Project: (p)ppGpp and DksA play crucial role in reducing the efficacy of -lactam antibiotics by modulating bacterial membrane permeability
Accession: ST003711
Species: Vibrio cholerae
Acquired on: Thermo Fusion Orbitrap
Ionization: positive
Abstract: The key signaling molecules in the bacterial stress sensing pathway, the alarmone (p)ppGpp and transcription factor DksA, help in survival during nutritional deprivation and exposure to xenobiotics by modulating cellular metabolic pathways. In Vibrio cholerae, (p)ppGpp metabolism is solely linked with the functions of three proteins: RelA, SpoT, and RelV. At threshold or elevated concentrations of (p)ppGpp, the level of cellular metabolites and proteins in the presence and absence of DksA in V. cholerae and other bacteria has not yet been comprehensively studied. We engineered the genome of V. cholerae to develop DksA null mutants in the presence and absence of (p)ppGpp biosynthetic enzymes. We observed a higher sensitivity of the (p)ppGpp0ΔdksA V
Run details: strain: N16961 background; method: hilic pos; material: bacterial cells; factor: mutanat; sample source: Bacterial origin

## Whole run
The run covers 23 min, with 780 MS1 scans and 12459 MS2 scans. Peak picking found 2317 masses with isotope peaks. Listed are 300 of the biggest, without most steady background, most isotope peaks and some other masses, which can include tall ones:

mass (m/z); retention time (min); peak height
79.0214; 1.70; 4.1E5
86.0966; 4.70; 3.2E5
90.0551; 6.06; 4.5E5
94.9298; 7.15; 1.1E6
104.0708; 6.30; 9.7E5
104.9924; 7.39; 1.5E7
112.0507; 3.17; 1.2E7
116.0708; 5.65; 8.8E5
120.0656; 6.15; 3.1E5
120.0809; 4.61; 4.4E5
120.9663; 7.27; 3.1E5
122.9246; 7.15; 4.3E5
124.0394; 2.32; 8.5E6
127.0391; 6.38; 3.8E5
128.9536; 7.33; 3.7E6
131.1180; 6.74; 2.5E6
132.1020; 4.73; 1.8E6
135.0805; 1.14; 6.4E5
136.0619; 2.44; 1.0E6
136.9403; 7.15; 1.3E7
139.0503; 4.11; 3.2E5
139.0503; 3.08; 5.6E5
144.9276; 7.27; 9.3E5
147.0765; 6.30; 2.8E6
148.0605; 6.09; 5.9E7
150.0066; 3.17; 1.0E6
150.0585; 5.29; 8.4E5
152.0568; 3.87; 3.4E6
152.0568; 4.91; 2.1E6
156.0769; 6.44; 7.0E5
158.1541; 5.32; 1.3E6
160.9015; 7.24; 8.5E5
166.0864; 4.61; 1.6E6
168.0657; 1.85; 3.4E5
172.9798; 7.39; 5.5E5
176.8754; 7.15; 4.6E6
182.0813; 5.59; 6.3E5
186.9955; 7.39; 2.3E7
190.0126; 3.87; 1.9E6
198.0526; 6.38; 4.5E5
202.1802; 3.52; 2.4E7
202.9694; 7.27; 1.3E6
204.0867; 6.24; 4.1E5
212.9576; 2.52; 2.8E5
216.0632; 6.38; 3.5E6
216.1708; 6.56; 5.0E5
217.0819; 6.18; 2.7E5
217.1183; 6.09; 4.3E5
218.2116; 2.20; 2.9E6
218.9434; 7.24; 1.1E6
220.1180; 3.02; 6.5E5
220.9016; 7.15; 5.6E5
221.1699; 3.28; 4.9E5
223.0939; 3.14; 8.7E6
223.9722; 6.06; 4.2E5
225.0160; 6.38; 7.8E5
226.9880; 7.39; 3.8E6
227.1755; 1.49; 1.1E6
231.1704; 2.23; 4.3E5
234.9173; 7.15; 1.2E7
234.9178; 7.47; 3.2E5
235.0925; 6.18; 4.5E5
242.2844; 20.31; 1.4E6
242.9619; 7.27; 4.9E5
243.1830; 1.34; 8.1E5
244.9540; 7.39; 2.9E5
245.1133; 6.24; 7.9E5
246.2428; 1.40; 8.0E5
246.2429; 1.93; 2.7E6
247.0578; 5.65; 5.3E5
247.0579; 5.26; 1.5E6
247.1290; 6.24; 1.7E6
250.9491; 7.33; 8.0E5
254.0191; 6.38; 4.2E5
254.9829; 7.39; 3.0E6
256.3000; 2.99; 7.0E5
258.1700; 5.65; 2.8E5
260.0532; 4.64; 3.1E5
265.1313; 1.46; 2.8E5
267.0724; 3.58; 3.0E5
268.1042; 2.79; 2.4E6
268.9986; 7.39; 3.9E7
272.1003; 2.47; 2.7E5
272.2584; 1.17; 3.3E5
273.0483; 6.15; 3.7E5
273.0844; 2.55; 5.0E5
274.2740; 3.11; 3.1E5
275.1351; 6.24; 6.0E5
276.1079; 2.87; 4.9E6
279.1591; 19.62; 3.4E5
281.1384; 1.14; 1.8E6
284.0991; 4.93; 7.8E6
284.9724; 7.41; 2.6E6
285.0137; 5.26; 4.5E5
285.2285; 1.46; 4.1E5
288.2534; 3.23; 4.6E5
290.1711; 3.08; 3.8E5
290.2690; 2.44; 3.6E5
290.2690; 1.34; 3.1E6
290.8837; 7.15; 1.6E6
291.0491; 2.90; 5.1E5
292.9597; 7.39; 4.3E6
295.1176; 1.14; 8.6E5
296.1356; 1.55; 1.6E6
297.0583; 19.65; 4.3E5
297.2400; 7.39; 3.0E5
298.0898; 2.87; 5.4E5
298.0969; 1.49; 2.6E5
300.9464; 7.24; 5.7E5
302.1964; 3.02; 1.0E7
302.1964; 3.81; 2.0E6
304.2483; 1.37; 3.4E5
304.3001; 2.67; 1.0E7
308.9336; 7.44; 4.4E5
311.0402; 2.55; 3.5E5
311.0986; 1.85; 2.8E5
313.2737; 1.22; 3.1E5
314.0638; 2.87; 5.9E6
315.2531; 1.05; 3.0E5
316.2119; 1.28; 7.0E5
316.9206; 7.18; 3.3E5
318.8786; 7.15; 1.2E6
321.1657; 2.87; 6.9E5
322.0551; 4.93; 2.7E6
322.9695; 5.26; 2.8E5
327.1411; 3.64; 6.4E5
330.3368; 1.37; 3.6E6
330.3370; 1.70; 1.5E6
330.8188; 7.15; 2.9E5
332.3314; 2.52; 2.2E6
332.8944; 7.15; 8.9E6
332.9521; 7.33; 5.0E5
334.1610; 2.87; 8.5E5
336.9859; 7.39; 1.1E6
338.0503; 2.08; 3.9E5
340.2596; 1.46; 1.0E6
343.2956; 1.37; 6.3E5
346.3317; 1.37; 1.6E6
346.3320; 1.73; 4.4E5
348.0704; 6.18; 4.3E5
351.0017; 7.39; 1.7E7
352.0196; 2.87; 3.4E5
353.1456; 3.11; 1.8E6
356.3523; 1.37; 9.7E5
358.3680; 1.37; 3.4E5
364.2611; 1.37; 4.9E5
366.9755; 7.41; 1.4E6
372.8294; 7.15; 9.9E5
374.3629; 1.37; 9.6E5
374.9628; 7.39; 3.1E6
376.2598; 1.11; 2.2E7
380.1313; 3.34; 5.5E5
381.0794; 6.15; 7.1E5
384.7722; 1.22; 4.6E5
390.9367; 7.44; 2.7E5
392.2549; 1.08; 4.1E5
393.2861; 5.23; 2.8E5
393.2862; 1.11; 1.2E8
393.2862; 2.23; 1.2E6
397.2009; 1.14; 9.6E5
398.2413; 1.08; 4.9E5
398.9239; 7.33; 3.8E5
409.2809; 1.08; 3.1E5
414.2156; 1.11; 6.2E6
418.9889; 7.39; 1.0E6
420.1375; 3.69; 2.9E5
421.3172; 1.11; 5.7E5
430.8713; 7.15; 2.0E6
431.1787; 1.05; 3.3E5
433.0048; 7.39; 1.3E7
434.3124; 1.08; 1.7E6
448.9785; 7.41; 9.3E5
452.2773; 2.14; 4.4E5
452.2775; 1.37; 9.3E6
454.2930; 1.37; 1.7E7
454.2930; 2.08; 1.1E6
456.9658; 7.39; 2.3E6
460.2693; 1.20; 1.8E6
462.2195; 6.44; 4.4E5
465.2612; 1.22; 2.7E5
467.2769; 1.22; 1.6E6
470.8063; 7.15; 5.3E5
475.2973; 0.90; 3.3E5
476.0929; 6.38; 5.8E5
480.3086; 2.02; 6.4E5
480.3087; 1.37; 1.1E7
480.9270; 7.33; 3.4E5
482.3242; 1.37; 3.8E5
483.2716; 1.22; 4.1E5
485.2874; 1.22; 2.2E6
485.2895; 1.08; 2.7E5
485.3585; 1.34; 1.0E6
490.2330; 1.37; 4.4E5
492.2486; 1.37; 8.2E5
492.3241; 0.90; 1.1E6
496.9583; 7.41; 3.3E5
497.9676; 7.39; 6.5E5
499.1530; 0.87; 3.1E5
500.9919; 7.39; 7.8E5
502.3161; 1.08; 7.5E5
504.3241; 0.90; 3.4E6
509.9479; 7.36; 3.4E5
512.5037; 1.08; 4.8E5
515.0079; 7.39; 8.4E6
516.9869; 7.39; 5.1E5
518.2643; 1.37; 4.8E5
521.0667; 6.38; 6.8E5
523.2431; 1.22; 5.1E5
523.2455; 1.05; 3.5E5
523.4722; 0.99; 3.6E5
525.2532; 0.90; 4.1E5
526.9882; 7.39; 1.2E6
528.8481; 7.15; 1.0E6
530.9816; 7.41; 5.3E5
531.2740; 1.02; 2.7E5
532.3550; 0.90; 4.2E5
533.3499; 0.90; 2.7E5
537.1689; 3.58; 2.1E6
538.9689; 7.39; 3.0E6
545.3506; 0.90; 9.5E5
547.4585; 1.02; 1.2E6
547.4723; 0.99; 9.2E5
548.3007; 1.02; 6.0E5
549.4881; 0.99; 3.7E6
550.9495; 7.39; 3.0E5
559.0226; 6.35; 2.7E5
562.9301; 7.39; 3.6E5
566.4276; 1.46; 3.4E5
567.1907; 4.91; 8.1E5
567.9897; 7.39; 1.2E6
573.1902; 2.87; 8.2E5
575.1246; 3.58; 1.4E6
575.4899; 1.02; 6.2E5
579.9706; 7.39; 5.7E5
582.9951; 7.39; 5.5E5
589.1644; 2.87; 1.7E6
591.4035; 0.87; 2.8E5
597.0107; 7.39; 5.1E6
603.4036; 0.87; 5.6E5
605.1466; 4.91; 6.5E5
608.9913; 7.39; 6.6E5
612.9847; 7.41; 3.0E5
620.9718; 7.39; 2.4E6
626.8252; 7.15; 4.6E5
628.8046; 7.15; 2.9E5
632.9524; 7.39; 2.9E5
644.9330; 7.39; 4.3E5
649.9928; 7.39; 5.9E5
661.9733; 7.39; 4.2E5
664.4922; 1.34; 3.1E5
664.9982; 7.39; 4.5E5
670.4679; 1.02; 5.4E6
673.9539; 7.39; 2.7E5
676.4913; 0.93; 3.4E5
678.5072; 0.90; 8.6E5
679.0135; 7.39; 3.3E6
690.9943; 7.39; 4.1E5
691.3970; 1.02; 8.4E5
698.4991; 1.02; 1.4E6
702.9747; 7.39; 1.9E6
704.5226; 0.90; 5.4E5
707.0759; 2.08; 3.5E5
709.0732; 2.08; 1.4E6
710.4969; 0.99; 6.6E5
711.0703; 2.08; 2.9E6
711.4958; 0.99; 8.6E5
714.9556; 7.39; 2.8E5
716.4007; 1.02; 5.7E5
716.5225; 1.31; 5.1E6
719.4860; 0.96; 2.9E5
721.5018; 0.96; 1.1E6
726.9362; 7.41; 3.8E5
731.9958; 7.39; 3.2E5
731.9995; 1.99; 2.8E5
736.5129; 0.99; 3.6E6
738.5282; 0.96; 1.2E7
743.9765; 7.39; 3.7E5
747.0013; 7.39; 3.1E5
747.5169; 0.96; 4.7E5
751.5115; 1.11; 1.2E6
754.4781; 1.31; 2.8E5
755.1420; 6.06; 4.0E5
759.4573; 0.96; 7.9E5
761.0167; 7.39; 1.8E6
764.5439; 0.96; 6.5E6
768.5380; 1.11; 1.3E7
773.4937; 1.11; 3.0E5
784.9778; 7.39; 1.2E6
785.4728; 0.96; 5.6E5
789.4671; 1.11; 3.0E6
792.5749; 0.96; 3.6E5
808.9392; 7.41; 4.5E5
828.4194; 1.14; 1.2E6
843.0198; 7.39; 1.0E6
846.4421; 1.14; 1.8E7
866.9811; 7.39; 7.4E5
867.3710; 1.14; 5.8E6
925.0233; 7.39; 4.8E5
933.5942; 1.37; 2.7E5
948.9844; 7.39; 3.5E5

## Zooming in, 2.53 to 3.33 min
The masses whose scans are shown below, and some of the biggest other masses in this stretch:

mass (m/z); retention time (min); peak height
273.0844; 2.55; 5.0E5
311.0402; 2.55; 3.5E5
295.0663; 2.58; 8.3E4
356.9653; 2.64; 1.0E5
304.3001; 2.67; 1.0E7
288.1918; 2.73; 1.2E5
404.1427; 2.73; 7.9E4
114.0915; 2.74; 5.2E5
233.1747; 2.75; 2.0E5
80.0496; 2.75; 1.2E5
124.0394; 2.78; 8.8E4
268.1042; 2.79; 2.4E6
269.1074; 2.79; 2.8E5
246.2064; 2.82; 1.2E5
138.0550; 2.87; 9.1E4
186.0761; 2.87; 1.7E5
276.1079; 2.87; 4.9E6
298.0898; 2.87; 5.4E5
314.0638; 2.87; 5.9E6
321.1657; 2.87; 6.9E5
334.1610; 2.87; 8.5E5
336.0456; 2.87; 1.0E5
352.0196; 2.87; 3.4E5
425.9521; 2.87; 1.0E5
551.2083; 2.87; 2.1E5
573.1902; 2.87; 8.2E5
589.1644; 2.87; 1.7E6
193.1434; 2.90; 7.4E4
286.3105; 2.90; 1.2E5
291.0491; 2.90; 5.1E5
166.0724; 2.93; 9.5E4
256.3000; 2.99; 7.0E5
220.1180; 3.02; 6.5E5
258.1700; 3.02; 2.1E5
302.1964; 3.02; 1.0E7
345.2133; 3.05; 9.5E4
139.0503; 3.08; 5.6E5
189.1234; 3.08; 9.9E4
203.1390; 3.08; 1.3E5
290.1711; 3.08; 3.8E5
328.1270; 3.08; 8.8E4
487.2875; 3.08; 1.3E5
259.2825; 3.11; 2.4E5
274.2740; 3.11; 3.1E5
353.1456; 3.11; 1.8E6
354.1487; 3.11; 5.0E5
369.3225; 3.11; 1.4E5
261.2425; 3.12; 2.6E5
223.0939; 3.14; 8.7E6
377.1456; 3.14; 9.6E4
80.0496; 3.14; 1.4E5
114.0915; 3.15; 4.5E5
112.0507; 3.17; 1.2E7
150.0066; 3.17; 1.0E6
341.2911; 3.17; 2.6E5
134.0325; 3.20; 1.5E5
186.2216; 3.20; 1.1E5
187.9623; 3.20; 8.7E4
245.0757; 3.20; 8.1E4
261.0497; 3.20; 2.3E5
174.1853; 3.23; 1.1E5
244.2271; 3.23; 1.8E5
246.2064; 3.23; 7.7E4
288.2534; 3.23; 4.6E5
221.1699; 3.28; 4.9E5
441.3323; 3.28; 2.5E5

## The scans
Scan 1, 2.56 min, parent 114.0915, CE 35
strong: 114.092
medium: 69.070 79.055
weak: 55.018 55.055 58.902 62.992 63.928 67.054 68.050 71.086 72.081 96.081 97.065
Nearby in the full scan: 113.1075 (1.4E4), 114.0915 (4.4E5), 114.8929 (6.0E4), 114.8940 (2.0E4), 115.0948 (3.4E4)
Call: Composition C6H12NO+; not identified further. Estimated probability 1.00.
Peaks:
114.092 = C6H12NO+ precursor
97.065 = C6H9O+
96.081 = C6H10N+
79.055 = C6H7+
72.081 = C4H10N+
71.086 = C5H11+
69.070 = C5H9+
68.050 = C4H6N+
67.054 = C5H7+
55.055 = C4H7+
55.018 = C3H3O+

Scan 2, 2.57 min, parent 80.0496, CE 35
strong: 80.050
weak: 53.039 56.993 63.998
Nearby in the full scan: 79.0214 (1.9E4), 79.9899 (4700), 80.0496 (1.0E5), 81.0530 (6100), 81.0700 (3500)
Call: Composition C5H6N+; not identified further. May be an in-source fragment. Estimated probability 0.98.
Peaks:
80.050 = C5H6N+ precursor
53.039 = C4H5+

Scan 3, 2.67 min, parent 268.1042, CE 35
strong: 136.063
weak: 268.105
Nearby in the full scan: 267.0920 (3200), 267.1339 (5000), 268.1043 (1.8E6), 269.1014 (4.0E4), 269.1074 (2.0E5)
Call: [M+H]+ of C10H13N5O4, probably Adenosine, Nc1ncnc2c1ncn2C1OC(CO)C(O)C1O. This scan alone may not settle the call. Estimated probability 0.73.
Possible structures for C10H13N5O4 [M+H]+ (probability):
Adenosine, Nc1ncnc2c1ncn2C1OC(CO)C(O)C1O 0.73
something else 0.27
Peaks:
268.105 = C10H14N5O4+ precursor
136.063 = C5H6N5+ protonated adenine

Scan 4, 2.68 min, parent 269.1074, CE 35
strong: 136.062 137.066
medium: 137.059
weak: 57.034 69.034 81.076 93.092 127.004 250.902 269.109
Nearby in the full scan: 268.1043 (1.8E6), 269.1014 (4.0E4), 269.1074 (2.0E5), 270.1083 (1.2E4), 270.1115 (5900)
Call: [M+H]+ of C10H13N5O4, probably Adenosine, Nc1ncnc2c1ncn2C1OC(CO)C(O)C1O. The selected precursor is its M+1 isotope peak. Estimated probability 0.73.

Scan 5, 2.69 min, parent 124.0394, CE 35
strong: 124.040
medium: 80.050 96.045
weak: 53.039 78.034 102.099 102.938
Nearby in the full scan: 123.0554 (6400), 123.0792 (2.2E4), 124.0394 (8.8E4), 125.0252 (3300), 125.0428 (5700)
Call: [M+H]+ of C6H5NO2; probably nicotinic acid, O=C(O)c1cccnc1 or a near isomer. Estimated probability 0.73.
Possible structures for C6H5NO2 [M+H]+ (probability):
nicotinic acid, O=C(O)c1cccnc1 0.47
Isonicotinic acid, O=C(O)c1ccncc1 0.07
1,4-dihydrofuro[3,4-b]pyrrol-6-one, O=C1OCc2cc[nH]c21 0.03
something else 0.43
Peaks:
124.040 = C6H6NO2+ precursor
96.045 = C5H6NO+
80.050 = C5H6N+
78.034 = C5H4N+
53.039 = C4H5+

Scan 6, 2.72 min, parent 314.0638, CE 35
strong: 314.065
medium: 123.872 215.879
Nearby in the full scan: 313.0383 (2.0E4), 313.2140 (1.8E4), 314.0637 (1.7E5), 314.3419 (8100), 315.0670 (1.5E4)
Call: Composition C11H17KNO7+; not identified further. Another ion of the same compound would help confirm this.

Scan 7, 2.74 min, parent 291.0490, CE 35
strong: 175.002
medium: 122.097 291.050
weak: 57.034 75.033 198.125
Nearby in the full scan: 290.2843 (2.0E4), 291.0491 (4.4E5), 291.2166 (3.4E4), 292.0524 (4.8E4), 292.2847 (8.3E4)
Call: Tentative formulas, best first: C8H12N4O6P+ 0.78. The first would be C8H11N4O6P as [M+H]+.

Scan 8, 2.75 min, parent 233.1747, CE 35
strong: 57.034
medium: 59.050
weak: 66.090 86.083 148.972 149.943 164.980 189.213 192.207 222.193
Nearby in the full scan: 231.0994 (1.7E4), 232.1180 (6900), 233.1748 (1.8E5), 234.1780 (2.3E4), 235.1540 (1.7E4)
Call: Ion formula probably C12H25O4+. Estimated probability 0.90.
Peaks:
59.050 = C3H7O+
57.034 = C3H5O+

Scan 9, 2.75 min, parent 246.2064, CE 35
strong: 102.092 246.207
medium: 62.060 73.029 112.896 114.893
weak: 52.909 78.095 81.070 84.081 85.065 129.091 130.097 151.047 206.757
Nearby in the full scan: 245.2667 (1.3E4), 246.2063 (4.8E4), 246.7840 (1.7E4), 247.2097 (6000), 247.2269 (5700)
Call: Ion formula probably C13H28NO3+. Estimated probability 0.68.
Possible structures for C13H27NO3 [M+H]+ (probability):
CC1(C)CC(OCCO)CC(C)(C)N1CCO 0.43
1,3-bis(2-hydroxyethyl)-2,2,6,6-tetramethylpiperidin-4-ol, CC1(C)CC(O)C(CCO)C(C)(C)N1CCO 0.03
something else 0.54
Peaks:
246.207 = C13H28NO3+ precursor
129.091 = C7H13O2+
102.092 = C5H12NO+
85.065 = C5H9O+
84.081 = C5H10N+
81.070 = C6H9+
73.029 = C3H5O2+
62.060 = C2H8NO+

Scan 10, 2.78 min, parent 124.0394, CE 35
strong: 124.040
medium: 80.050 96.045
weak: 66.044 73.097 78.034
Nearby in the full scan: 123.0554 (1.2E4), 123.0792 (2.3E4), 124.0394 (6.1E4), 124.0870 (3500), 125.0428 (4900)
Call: [M+H]+ of C6H5NO2; a weak lead is nicotinic acid, O=C(O)c1cccnc1 or something close to it. Estimated probability 0.52.
Possible structures for C6H5NO2 [M+H]+ (probability):
nicotinic acid, O=C(O)c1cccnc1 0.48
Isonicotinic acid, O=C(O)c1ccncc1 0.17
something else 0.35
Peaks:
124.040 = C6H6NO2+ precursor
96.045 = C5H6NO+
80.050 = C5H6N+
78.034 = C5H4N+

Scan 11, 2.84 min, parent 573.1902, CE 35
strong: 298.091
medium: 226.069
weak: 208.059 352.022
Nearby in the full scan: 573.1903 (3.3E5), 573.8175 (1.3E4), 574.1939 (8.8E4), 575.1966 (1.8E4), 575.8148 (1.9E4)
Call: Comes out with scan 6, and together they fit one molecule, C11H17NO7, as [M+K]+ there and [2M+Na]+ here. That would make the ion C22H34N2NaO14+.
Peaks:
298.091 = C11H17NNaO7+
226.069 = C8H13NNaO5+

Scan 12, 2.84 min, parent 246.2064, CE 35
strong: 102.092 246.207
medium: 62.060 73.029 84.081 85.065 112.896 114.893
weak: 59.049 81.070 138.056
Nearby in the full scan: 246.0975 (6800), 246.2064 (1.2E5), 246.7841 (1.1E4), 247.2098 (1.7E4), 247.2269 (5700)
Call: Ion formula probably C13H28NO3+. Estimated probability 0.68.
Possible structures for C13H27NO3 [M+H]+ (probability):
CC1(C)CC(OCCO)CC(C)(C)N1CCO 0.43
1,3-bis(2-hydroxyethyl)-2,2,6,6-tetramethylpiperidin-4-ol, CC1(C)CC(O)C(CCO)C(C)(C)N1CCO 0.03
something else 0.54
Peaks:
246.207 = C13H28NO3+ precursor
102.092 = C5H12NO+
85.065 = C5H9O+
84.081 = C5H10N+
81.070 = C6H9+
73.029 = C3H5O2+
62.060 = C2H8NO+
59.049 = C3H7O+

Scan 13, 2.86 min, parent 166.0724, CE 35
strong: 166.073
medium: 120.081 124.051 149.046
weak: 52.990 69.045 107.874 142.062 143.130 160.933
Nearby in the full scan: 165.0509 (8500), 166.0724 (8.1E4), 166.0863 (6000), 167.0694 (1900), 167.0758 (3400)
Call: Ion C6H8N5O+, likely [M+H]+ of C6H7N5O; structure open. Estimated probability 0.93.
Possible structures for C6H7N5O [M+H]+ (probability):
7-MeG, Cn1cnc2nc(N)nc(O)c21 0.38
9-Methylguanine, Cn1cnc2c(O)nc(N)nc21 0.11
1-Methylguanine, Cn1c(N)nc2nc[nH]c2c1=O 0.03
something else 0.48
Peaks:
166.073 = C6H8N5O+ precursor
149.046 = C6H5N4O+
124.051 = C5H6N3O+
69.045 = C3H5N2+

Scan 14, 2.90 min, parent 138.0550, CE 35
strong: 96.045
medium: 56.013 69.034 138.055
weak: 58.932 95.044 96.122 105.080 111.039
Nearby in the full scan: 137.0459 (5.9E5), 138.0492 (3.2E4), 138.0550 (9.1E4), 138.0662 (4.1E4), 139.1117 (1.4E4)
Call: Mass differences fit C2H2O to 96.045. Tentative formulas, best first: C7H8NO2+ 0.86. Under C7H8NO2+: fragments: 96.045 C5H6NO+, 69.034 C4H5O+, 56.013 C2H2NO+.

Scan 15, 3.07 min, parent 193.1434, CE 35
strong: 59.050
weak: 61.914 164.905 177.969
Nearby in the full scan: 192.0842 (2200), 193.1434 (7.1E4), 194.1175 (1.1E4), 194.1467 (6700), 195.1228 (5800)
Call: Composition C9H21O4+; not identified further. Estimated probability 0.95.
Peaks:
59.050 = C3H7O+

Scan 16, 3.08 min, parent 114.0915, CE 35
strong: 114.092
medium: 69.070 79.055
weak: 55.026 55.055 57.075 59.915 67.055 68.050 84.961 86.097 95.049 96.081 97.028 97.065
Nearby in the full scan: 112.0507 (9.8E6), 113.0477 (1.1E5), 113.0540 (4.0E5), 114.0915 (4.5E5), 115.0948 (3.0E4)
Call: Composition C6H12NO+; not identified further. Estimated probability 1.00.
Peaks:
114.092 = C6H12NO+ precursor
97.065 = C6H9O+
96.081 = C6H10N+
86.097 = C5H12N+
79.055 = C6H7+
69.070 = C5H9+
68.050 = C4H6N+
67.055 = C5H7+
55.055 = C4H7+

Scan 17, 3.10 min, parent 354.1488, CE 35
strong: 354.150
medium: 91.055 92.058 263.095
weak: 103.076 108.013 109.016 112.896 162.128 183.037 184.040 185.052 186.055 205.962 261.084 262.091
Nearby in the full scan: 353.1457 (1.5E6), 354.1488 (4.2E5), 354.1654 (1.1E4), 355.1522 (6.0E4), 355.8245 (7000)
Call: Composition C25H22P+; not identified further. The selected precursor is its M+1 isotope peak.

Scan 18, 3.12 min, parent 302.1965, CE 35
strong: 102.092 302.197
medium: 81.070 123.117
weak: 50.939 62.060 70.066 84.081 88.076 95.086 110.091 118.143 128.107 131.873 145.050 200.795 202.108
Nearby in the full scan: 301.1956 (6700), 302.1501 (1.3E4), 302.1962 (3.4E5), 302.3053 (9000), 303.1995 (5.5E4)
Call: Composition C15H28NO5+; not identified further. Estimated probability 1.00.
Peaks:
302.197 = C15H28NO5+ precursor
128.107 = C7H14NO+
123.117 = C9H15+
102.092 = C5H12NO+
84.081 = C5H10N+
81.070 = C6H9+
70.066 = C4H8N+
62.060 = C2H8NO+

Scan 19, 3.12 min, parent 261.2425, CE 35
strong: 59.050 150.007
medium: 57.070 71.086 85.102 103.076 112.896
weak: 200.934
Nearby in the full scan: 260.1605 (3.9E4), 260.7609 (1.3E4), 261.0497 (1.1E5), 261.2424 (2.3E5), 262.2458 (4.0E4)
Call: Ion C15H33O3+, likely [M+H]+ of C15H32O3; structure open. Estimated probability 0.94. Likely class: Organooxygen compounds.
Possible structures for C15H32O3 [M+H]+ (probability):
1-[2-(2-methoxyethoxy)ethoxy]decane, CCCCCCCCCCOCCOCCOC 0.45
something else 0.55
Peaks:
103.076 = C5H11O2+
85.102 = C6H13+
71.086 = C5H11+
59.050 = C3H7O+
57.070 = C4H9+

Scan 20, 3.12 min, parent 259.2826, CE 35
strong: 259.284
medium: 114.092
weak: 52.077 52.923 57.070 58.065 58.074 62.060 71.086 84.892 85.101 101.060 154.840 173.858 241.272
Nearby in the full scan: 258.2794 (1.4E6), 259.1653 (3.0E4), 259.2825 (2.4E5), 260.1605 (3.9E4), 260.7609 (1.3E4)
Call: Composition C16H36NO+; not identified further. The selected precursor is its M+1 isotope peak.

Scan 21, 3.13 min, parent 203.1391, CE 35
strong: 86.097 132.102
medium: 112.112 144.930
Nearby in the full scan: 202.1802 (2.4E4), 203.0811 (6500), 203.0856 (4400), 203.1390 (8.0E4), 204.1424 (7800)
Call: Composition C9H19N2O3+; not identified further. Estimated probability 1.00.
Peaks:
132.102 = C6H14NO2+
112.112 = C7H14N+
86.097 = C5H12N+

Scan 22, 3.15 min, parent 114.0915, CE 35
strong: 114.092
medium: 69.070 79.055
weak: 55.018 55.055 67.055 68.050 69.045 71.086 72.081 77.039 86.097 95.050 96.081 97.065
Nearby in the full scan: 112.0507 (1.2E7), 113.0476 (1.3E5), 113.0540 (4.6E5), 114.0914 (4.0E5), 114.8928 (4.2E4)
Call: Composition C6H12NO+; not identified further. Estimated probability 1.00.
Peaks:
114.092 = C6H12NO+ precursor
97.065 = C6H9O+
96.081 = C6H10N+
86.097 = C5H12N+
79.055 = C6H7+
72.081 = C4H10N+
71.086 = C5H11+
69.070 = C5H9+
68.050 = C4H6N+
67.055 = C5H7+
55.055 = C4H7+
55.018 = C3H3O+

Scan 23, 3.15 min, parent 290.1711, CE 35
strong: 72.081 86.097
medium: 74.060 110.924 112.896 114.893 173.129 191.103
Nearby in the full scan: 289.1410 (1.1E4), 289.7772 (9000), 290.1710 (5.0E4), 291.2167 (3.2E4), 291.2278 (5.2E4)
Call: Ion C12H24N3O5+, likely [M+H]+ of C12H23N3O5; structure open. Estimated probability 0.94.
Peaks:
191.103 = C7H15N2O4+
173.129 = C8H17N2O2+
86.097 = C5H12N+
74.060 = C3H8NO+
72.081 = C4H10N+

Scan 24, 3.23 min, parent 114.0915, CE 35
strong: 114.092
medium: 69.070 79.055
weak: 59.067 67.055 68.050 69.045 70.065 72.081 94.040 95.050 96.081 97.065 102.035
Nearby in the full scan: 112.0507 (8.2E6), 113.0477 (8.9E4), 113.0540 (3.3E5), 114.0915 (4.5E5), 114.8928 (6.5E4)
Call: Composition C6H12NO+; not identified further. Estimated probability 1.00.
Peaks:
114.092 = C6H12NO+ precursor
97.065 = C6H9O+
96.081 = C6H10N+
79.055 = C6H7+
72.081 = C4H10N+
70.065 = C4H8N+
69.070 = C5H9+
68.050 = C4H6N+
67.055 = C5H7+

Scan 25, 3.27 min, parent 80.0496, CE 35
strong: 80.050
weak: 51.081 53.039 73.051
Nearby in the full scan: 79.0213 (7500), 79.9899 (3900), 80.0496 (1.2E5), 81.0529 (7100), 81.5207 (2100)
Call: Composition C5H6N+; not identified further. Estimated probability 1.00.
Peaks:
80.050 = C5H6N+ precursor
53.039 = C4H5+

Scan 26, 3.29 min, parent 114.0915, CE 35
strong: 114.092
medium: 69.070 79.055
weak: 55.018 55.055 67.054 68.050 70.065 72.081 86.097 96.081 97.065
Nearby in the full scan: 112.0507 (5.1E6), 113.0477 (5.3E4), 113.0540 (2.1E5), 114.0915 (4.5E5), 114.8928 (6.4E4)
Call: Composition C6H12NO+; not identified further. Estimated probability 1.00.
Peaks:
114.092 = C6H12NO+ precursor
97.065 = C6H9O+
96.081 = C6H10N+
86.097 = C5H12N+
79.055 = C6H7+
72.081 = C4H10N+
70.065 = C4H8N+
69.070 = C5H9+
68.050 = C4H6N+
67.054 = C5H7+
55.055 = C4H7+
55.018 = C3H3O+

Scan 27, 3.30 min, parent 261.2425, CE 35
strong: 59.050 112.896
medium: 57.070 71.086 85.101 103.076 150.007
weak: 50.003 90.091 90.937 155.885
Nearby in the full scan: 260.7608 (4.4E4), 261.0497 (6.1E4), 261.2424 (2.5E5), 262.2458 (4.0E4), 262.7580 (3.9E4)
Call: Ion C15H33O3+, likely [M+H]+ of C15H32O3; structure open. Estimated probability 0.96.
Possible structures for C15H32O3 [M+H]+ (probability):
1-[2-(2-methoxyethoxy)ethoxy]decane, CCCCCCCCCCOCCOCCOC 0.45
something else 0.55
Peaks:
103.076 = C5H11O2+
85.101 = C6H13+
71.086 = C5H11+
59.050 = C3H7O+
57.070 = C4H9+

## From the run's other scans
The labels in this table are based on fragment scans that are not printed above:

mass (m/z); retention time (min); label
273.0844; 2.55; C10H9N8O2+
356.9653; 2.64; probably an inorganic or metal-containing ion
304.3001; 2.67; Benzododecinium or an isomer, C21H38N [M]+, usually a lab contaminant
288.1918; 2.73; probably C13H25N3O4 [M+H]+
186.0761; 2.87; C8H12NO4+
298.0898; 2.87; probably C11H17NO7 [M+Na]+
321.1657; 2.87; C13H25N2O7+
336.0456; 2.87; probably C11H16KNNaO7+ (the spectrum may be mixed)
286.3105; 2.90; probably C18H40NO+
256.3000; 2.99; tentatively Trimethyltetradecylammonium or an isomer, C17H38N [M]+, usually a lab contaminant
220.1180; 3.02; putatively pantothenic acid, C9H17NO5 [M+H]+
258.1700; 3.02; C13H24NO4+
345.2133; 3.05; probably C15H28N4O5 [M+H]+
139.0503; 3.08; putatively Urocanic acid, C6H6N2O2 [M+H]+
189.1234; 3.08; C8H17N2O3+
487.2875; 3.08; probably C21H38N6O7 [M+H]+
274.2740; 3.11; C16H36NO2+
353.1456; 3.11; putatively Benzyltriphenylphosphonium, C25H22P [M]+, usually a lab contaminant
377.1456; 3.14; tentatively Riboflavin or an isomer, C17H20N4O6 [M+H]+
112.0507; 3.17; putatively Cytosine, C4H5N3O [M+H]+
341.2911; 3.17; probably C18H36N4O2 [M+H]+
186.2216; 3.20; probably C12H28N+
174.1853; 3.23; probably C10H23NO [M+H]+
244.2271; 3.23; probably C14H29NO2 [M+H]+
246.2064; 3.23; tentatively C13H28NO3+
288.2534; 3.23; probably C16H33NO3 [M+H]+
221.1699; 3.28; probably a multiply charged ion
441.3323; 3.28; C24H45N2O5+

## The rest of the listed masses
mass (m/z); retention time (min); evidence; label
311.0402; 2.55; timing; probably [M+K]+ of the molecule that gives 273.0844 (C10H8N8O2)
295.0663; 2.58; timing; probably [M+Na]+ of the molecule that gives 273.0844 (C10H8N8O2)
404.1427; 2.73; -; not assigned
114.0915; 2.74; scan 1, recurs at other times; C6H12NO+ (perhaps background, or a peak's tail)
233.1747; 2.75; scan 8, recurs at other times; tentatively C12H25O4+ (perhaps background, or a peak's tail)
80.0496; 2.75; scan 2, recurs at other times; C5H6N+ (perhaps background, or a peak's tail)
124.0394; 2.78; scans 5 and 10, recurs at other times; likely nicotinic acid or an isomer, C6H5NO2 [M+H]+ (perhaps background, or a peak's tail)
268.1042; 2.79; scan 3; likely Adenosine, C10H13N5O4 [M+H]+
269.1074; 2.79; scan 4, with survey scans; probably an isotope peak of 268.1042
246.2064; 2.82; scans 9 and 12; tentatively C13H28NO3+
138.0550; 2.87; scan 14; not assigned
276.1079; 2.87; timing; probably [M+H]+ of the molecule that gives 298.0898 (C11H17NO7)
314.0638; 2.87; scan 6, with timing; probably [M+K]+ of the molecule that gives 298.0898 (C11H17NO7)
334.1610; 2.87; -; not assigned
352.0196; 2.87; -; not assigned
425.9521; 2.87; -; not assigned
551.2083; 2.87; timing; probably [2M+H]+ of the molecule that gives 298.0898 (C11H17NO7)
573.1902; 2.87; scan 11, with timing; probably [2M+Na]+ of the molecule that gives 298.0898 (C11H17NO7)
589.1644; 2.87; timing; probably [2M+K]+ of the molecule that gives 298.0898 (C11H17NO7)
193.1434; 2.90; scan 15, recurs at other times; C9H21O4+ (perhaps background, or a peak's tail)
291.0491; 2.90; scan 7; not assigned
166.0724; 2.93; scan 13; probably C6H7N5O [M+H]+
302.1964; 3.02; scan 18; C15H28NO5+
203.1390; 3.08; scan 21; C9H19N2O3+
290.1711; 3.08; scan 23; probably C12H23N3O5 [M+H]+
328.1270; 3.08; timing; probably [M+K]+ of the molecule that gives 290.1711 (C12H23N3O5)
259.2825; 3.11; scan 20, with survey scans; probably an isotope peak of 258.2793
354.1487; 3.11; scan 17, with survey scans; probably an isotope peak of 353.1456
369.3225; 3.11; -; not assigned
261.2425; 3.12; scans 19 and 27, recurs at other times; probably C15H32O3 [M+H]+ (perhaps background, or a peak's tail)
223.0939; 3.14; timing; probably [2M+H]+ of the molecule that gives 112.0507 (putatively Cytosine)
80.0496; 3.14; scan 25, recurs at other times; C5H6N+ (perhaps background, or a peak's tail)
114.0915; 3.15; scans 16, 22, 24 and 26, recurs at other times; C6H12NO+ (perhaps background, or a peak's tail)
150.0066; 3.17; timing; probably [M+K]+ of the molecule that gives 112.0507 (putatively Cytosine)
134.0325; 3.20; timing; probably [M+Na]+ of the molecule that gives 112.0507 (putatively Cytosine)
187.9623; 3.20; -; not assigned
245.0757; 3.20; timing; probably [2M+Na]+ of the molecule that gives 112.0507 (putatively Cytosine)
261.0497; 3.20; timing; probably [2M+K]+ of the molecule that gives 112.0507 (putatively Cytosine)

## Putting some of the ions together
- At 2.55 min, 3 masses probably come from one molecule, C10H8N8O2: 273.0844 [M+H]+, 295.0663 [M+Na]+ and 311.0402 [M+K]+.
- At 2.87 min, 6 masses probably come from one molecule, C11H17NO7: 298.0898 [M+Na]+, 276.1079 [M+H]+, 314.0638 [M+K]+, 551.2083 [2M+H]+, 573.1902 [2M+Na]+ and 589.1644 [2M+K]+.
- At 3.08 min, 2 masses probably come from one molecule, C12H23N3O5: 290.1711 [M+H]+ and 328.1270 [M+K]+.
- At 3.17 min, 6 masses probably come from one molecule, putatively Cytosine (C4H5N3O): 112.0507 [M+H]+, 134.0325 [M+Na]+, 150.0066 [M+K]+, 223.0939 [2M+H]+, 245.0757 [2M+Na]+ and 261.0497 [2M+K]+.